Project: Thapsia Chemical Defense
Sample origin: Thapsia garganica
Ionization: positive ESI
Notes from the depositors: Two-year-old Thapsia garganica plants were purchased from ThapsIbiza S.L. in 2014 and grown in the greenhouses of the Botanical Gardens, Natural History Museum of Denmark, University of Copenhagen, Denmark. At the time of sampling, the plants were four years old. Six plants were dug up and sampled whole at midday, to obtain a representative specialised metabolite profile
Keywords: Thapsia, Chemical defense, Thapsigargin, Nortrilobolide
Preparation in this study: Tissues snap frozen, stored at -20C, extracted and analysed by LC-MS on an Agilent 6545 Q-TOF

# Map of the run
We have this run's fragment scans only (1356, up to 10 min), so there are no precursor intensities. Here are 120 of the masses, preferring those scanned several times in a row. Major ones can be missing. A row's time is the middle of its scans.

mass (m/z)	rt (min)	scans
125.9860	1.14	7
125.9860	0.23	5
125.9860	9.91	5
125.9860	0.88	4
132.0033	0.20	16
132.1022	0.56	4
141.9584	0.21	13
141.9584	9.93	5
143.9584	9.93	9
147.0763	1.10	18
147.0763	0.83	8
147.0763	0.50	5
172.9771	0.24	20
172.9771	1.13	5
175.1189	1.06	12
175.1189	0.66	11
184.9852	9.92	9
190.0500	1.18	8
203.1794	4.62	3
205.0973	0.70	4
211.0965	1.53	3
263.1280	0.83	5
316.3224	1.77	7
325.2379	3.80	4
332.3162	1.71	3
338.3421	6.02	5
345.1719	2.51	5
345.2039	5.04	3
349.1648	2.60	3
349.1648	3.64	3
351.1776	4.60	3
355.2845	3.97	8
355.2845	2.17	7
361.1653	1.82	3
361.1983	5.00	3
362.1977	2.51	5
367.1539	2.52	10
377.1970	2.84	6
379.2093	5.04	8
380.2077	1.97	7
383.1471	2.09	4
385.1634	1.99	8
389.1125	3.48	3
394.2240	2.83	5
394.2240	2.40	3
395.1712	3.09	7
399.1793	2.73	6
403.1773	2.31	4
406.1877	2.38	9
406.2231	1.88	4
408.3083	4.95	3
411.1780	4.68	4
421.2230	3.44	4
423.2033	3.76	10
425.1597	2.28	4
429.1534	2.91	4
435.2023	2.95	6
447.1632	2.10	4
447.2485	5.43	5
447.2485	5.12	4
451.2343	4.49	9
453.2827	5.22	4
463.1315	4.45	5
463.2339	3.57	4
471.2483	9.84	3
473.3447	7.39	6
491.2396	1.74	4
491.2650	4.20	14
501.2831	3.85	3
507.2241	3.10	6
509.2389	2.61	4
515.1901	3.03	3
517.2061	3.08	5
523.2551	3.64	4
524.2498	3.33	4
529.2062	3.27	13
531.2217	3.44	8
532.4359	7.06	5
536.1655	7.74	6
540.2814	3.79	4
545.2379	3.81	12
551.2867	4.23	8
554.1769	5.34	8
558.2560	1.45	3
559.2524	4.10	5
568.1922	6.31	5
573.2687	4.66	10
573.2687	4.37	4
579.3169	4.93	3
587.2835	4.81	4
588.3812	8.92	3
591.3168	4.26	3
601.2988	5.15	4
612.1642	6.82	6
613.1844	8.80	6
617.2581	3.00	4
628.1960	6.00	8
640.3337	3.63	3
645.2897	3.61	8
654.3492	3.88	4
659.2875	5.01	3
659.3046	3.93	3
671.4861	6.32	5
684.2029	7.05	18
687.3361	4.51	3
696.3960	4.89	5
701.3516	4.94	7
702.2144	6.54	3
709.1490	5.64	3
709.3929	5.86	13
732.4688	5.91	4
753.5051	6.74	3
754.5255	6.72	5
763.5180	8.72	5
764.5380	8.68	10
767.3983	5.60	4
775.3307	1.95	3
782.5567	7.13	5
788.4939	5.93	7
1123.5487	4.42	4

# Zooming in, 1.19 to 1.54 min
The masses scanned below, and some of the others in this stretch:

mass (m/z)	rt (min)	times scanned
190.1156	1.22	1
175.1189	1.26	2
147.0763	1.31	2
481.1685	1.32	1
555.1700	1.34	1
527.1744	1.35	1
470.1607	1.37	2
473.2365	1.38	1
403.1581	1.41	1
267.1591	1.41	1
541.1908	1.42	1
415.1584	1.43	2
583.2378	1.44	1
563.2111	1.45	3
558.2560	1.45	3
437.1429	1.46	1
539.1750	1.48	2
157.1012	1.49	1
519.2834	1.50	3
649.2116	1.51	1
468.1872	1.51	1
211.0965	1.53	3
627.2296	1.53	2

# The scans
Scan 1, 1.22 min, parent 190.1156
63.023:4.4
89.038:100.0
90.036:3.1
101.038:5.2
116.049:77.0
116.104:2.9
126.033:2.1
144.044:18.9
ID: Formula: undetermined. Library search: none.

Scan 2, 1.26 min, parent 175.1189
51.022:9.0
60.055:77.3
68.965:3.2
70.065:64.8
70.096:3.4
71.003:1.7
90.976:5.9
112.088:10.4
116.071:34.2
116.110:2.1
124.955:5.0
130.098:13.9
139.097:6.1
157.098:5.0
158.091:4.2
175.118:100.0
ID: Neutral formula C6H14N4O2 ([M+H]+); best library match Arginine, SMILES N=C(N)NCCCC(N)C(=O)O. Belongs to Organic acids and derivatives / Carboxylic acids and derivatives.
Annotated peaks: 70.065 = C4H8N+; 116.071 = C5H10NO2+ loss of CH5N3; 130.098 = C5H12N3O+ loss of CH3NO; 158.091 = C6H12N3O2+ loss of NH3; 175.118 = precursor

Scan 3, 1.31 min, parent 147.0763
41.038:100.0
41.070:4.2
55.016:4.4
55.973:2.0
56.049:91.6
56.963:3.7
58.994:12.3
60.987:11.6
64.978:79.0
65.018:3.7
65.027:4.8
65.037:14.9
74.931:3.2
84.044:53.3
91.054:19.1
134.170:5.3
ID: Tentatively Glutamine, NC(=O)CCC(N)C(=O)O (C5H10N2O3, [M+H]+). (p = 0.60). Class: Carboxylic acids and derivatives. A better scan would help confirm this.
Annotated peaks: 41.038 = C3H5+; 56.049 = C3H6N+ loss of C2H5NO3; 84.044 = C4H6NO+ loss of CH5NO2
Structure candidates for C5H10N2O3 [M+H]+, most likely first: Glutamine, NC(=O)CCC(N)C(=O)O (0.60); 4-amino-4-formamidobutanoic acid, NC(CCC(=O)O)NC=O (0.03); [(1R)-1,4-diamino-4-oxobutyl] formate, NC(=O)CCC(N)OC=O (0.03); something else (0.34)

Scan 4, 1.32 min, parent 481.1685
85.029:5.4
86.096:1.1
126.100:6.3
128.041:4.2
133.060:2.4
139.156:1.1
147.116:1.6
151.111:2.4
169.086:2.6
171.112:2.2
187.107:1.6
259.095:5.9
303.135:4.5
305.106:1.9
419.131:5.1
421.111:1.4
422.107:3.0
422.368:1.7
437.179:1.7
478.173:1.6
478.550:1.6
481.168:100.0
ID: Losses from the precursor: CO2 to 437.179. Small ions: 147.116 C11H15+, 86.096 C5H12N+, 85.029 C4H5O2+. Formula: undetermined. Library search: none.

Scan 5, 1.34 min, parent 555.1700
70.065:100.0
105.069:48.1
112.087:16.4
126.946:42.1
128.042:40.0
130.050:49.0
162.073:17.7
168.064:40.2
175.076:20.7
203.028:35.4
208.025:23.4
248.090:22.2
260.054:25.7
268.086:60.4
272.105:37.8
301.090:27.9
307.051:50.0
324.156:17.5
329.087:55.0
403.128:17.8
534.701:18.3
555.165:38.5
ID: Small ions: 130.050 C5H8NO3+, 105.069 C8H9+, 70.065 C4H8N+. Formula: undetermined. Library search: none.

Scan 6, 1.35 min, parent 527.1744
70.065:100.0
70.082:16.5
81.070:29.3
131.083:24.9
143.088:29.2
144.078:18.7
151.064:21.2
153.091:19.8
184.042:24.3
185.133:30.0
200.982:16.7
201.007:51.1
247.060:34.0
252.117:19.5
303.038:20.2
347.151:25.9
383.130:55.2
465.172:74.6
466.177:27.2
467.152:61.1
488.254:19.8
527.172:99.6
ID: Losses from the precursor: C2H4O2 to 467.152. Small ions: 81.070 C6H9+, 70.065 C4H8N+. Formula: undetermined. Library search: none.

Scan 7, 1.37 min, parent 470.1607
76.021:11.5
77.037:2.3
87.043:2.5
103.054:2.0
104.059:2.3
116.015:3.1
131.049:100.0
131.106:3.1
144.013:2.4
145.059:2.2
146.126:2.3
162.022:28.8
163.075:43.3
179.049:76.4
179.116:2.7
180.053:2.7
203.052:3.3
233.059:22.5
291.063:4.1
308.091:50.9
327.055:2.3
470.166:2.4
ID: Likely formula C20H27N3O8S ([M+H]+, ion C20H28N3O8S+). (p = 0.97).
Annotated peaks: 76.021 = C2H6NS+; 131.049 = C9H7O+; 162.022 = C5H8NO3S+; 163.075 = C10H11O2+
Structure candidates for C20H27N3O8S [M+H]+, most likely first: COc1cc(C=CCSCC(NC(=O)CCC(N)C(=O)O)C(=O)NCC(=O)O)ccc1O (0.23); COc1cc(C=CCNC(CCC(=O)NC(CS)C(=O)NCC(=O)O)C(=O)O)ccc1O (in silico) (0.05); something else (0.72)

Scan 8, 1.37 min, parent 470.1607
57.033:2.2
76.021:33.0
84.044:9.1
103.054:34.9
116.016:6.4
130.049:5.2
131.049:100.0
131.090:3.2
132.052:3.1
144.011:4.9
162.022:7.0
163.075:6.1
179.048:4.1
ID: Tentative composition C20H28N3O8S+. (p = 0.51).
Annotated peaks: 76.021 = C2H6NS+; 84.044 = C4H6NO+; 103.054 = C8H7+; 116.016 = C4H6NOS+; 130.049 = C5H8NO3+; 131.049 = C9H7O+; 144.011 = C5H6NO2S+; 162.022 = C5H8NO3S+; 163.075 = C10H11O2+

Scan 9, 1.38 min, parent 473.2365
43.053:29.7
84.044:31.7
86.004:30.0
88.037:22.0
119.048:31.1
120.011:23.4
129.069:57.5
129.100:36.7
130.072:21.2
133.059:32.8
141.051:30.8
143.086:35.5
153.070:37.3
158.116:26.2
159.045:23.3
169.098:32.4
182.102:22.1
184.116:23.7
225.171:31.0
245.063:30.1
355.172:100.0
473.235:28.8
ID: Small ions: 129.069 C10H9+, 84.044 C4H6NO+, 43.053 C3H7+. Formula: undetermined. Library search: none.

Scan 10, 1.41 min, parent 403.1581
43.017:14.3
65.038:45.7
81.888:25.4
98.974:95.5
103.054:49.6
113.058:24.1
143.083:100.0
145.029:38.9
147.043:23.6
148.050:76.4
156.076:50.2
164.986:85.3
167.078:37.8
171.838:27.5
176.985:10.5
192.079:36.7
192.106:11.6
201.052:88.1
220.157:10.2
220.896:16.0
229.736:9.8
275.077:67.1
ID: Tentative composition C16H28NaO10+. A better scan would help confirm this. (p = 0.80).
Annotated peaks: 43.017 = C2H3O+; 65.038 = C5H5+; 103.054 = C8H7+; 113.058 = C6H9O2+; 145.029 = C9H5O2+; 147.043 = C9H7O2+; 148.050 = C9H8O2+•; 192.079 = C11H12O3+•; 275.077 = C11H15O8+

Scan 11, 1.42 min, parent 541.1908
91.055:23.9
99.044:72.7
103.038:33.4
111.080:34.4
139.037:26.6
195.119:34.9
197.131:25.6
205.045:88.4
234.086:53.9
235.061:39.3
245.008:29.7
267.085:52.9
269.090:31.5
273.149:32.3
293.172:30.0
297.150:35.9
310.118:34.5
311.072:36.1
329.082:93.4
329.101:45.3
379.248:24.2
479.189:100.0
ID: Tentative composition C25H33O13+. The call may need more than this one scan.

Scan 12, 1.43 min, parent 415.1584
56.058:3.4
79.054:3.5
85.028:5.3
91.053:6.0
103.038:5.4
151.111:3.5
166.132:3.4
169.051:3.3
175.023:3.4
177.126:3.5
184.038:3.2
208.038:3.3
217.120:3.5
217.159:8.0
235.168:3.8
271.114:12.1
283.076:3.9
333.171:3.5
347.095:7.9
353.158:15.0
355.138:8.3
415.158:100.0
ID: Tentative composition C19H27O10+. Another ion of the same compound would help confirm this.

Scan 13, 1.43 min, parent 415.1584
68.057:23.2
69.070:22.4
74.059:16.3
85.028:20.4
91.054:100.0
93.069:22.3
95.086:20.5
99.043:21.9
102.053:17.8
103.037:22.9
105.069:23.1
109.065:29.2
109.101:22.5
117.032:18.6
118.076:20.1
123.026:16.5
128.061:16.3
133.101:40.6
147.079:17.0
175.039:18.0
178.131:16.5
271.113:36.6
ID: Tentative composition C19H27O10+. Another ion of the same compound would help confirm this. (p = 0.52).
Annotated peaks: 69.070 = C5H9+; 85.028 = C4H5O2+; 91.054 = C7H7+; 93.069 = C7H9+; 95.086 = C7H11+; 99.043 = C5H7O2+; 105.069 = C8H9+; 109.065 = C7H9O+; 109.101 = C8H13+; 117.032 = C8H5O+; 128.061 = C10H8+•; 133.101 = C10H13+; 147.079 = C10H11O+; 175.039 = C10H7O3+

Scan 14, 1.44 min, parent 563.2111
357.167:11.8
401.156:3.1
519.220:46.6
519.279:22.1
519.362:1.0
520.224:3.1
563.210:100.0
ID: Tentative composition C26H36NaO12+. A better scan would help confirm this. (p = 0.77).
Annotated peaks: 401.156 = C20H26NaO7+; 519.220 = C25H36NaO10+ loss of CO2; 563.210 = precursor

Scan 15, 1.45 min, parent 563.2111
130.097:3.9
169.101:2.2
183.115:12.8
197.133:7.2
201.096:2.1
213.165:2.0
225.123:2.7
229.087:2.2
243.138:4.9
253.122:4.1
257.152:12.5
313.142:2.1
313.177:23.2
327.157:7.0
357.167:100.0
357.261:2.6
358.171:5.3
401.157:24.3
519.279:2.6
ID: Tentative composition C26H36NaO12+. A better scan would help confirm this. (p = 0.78).
Annotated peaks: 183.115 = C14H15+; 197.133 = C15H17+; 243.138 = C16H19O2+; 253.122 = C17H17O2+; 313.177 = C18H26NaO3+; 401.157 = C20H26NaO7+

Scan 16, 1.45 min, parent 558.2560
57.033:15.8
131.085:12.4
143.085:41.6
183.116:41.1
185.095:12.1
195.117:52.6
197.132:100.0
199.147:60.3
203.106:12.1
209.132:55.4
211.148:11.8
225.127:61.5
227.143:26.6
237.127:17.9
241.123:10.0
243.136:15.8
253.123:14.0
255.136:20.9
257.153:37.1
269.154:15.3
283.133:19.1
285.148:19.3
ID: Likely formula C26H36O12 ([M+NH4]+, ion C26H40NO12+). (p = 0.92).
Annotated peaks: 57.033 = C3H5O+; 131.085 = C10H11+; 143.085 = C11H11+; 183.116 = C14H15+; 185.095 = C13H13O+; 195.117 = C15H15+; 197.132 = C15H17+; 199.147 = C15H19+; 203.106 = C13H15O2+; 209.132 = C16H17+; 211.148 = C16H19+; 225.127 = C16H17O+; 227.143 = C16H19O+; 237.127 = C17H17O+; 241.123 = C16H17O2+; 243.136 = C16H19O2+; 253.123 = C17H17O2+; 255.136 = C17H19O2+; 257.153 = C17H21O2+; 269.154 = C18H21O2+; 283.133 = C18H19O3+; 285.148 = C18H21O3+

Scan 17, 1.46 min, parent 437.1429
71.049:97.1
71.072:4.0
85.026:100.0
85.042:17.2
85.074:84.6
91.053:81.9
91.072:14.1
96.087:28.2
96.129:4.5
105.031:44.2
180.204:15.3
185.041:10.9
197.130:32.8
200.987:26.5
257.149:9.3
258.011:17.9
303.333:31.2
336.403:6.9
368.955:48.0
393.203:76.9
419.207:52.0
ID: Tentative composition C19H26NaO10+. A better scan would help confirm this. (p = 0.76).
Annotated peaks: 71.049 = C4H7O+; 85.026 = C2H6NaO2+; 105.031 = C5H6NaO+; 185.041 = C6H10NaO5+; 257.149 = C15H22NaO2+
Structure candidates for C19H26O10 [M+Na]+, most likely first: CC(O)(CC(=O)O)CC(=O)OCC1OC(OCc2ccccc2)C(O)C(O)C1O (0.22); something else (0.78)

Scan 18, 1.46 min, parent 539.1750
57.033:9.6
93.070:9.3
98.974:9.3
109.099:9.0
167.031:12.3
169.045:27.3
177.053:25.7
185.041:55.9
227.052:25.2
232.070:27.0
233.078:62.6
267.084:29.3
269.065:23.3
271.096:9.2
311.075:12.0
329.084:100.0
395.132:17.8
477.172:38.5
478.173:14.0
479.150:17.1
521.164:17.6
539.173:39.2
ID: Likely formula C23H32O13 ([M+Na]+, ion C23H32NaO13+). (p = 0.93). Class: Saccharolipids.
Annotated peaks: 57.033 = C3H5O+; 93.070 = C7H9+; 167.031 = C6H8NaO4+; 185.041 = C6H10NaO5+; 227.052 = C8H12NaO6+; 232.070 = C11H13NaO4+•; 233.078 = C11H14NaO4+; 269.065 = C12H13O7+; 271.096 = C16H15O4+; 311.075 = C14H15O8+; 477.172 = C22H30NaO10+ loss of CH2O3; 479.150 = C21H28NaO11+ loss of C2H4O2; 521.164 = C23H30NaO12+ loss of H2O; 539.173 = precursor
Structure candidates for C23H32O13 [M+Na]+, most likely first: COc1cc(C=CCO)cc(OC)c1OC1OC(COC(=O)CC(C)(O)CC(=O)O)C(O)C(O)C1O (0.44); COC(=O)CCc1ccc(OC)cc1OC1OC(COC(=O)CC(C)(O)CC(=O)O)C(O)C(O)C1O (0.05); something else (0.51)

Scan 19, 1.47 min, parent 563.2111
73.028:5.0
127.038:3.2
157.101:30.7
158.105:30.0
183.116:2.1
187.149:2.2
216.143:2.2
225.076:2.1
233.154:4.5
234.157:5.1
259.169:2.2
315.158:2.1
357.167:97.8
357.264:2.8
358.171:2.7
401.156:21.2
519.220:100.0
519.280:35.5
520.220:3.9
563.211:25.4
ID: Elutes with scan 16, and the two masses fit one molecule, C26H36O12, as [M+NH4]+ there and [M+Na]+ here. That would make the ion C26H36NaO12+.
Annotated peaks: 73.028 = C3H5O2+; 157.101 = C12H13+; 233.154 = C15H21O2+; 401.156 = C20H26NaO7+; 519.220 = C25H36NaO10+ loss of CO2; 563.211 = precursor

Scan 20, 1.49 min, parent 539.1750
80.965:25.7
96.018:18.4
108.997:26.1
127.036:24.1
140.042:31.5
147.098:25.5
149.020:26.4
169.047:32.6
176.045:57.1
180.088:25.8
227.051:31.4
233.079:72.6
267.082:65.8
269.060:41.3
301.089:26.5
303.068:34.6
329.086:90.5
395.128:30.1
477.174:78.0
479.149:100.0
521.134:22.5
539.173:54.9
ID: Tentative composition C23H32NaO13+. A better scan would help confirm this. (p = 0.76).
Annotated peaks: 127.036 = C4H8NaO3+; 149.020 = C6H6NaO3+; 169.047 = C6H10NaO4+; 176.045 = C8H9NaO3+•; 227.051 = C8H12NaO6+; 267.082 = C11H16NaO6+; 301.089 = C11H18NaO8+; 303.068 = C10H16NaO9+; 395.128 = C17H24NaO9+; 477.174 = C22H30NaO10+ loss of CH2O3; 479.149 = C21H28NaO11+ loss of C2H4O2; 539.173 = precursor

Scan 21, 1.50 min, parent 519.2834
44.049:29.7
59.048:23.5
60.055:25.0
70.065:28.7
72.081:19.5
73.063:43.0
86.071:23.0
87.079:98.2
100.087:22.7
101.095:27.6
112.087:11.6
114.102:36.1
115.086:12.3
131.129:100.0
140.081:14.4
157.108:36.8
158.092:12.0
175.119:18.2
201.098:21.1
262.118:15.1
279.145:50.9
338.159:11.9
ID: Small ions: 131.129 C5H15N4+, 115.086 C5H11N2O+, 72.081 C4H10N+, 70.065 C4H8N+, 44.049 C2H6N+. Formula: undetermined. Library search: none.

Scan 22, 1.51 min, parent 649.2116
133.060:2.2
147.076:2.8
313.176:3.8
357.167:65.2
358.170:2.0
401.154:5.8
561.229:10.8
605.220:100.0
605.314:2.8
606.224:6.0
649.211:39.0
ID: Tentative composition C29H38NaO15+. Another ion of the same compound would help confirm this. (p = 0.75).
Annotated peaks: 401.154 = C20H26NaO7+; 605.220 = C28H38NaO13+ loss of CO2; 649.211 = precursor

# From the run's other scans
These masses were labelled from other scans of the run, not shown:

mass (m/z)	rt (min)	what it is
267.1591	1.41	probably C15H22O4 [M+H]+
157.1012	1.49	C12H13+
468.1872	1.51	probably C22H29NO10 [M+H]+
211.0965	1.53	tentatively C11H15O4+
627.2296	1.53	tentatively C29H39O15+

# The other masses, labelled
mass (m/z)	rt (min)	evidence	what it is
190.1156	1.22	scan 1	unlabelled
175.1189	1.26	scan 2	putatively Arginine, C6H14N4O2 [M+H]+
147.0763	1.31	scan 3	tentatively Glutamine, C5H10N2O3 [M+H]+
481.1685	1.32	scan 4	unlabelled
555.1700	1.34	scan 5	unlabelled
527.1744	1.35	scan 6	unlabelled
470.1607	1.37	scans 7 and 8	probably C20H27N3O8S [M+H]+
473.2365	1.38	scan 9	unlabelled
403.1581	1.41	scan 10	tentatively C16H28NaO10+
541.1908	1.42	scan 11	tentatively C25H33O13+
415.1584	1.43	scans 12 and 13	tentatively C19H27O10+
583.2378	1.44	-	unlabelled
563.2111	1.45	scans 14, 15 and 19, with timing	probably [M+Na]+ of the molecule that gives 558.2560 (C26H36O12)
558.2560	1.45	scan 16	probably C26H36O12 [M+NH4]+
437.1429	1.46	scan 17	tentatively C19H26NaO10+
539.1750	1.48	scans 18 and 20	probably C23H32O13 [M+Na]+
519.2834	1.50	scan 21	unlabelled
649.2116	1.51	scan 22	tentatively C29H38NaO15+

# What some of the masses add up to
- At 1.45 min, 2 masses probably come from one molecule, C26H36O12: 558.2560 [M+NH4]+ and 563.2111 [M+Na]+.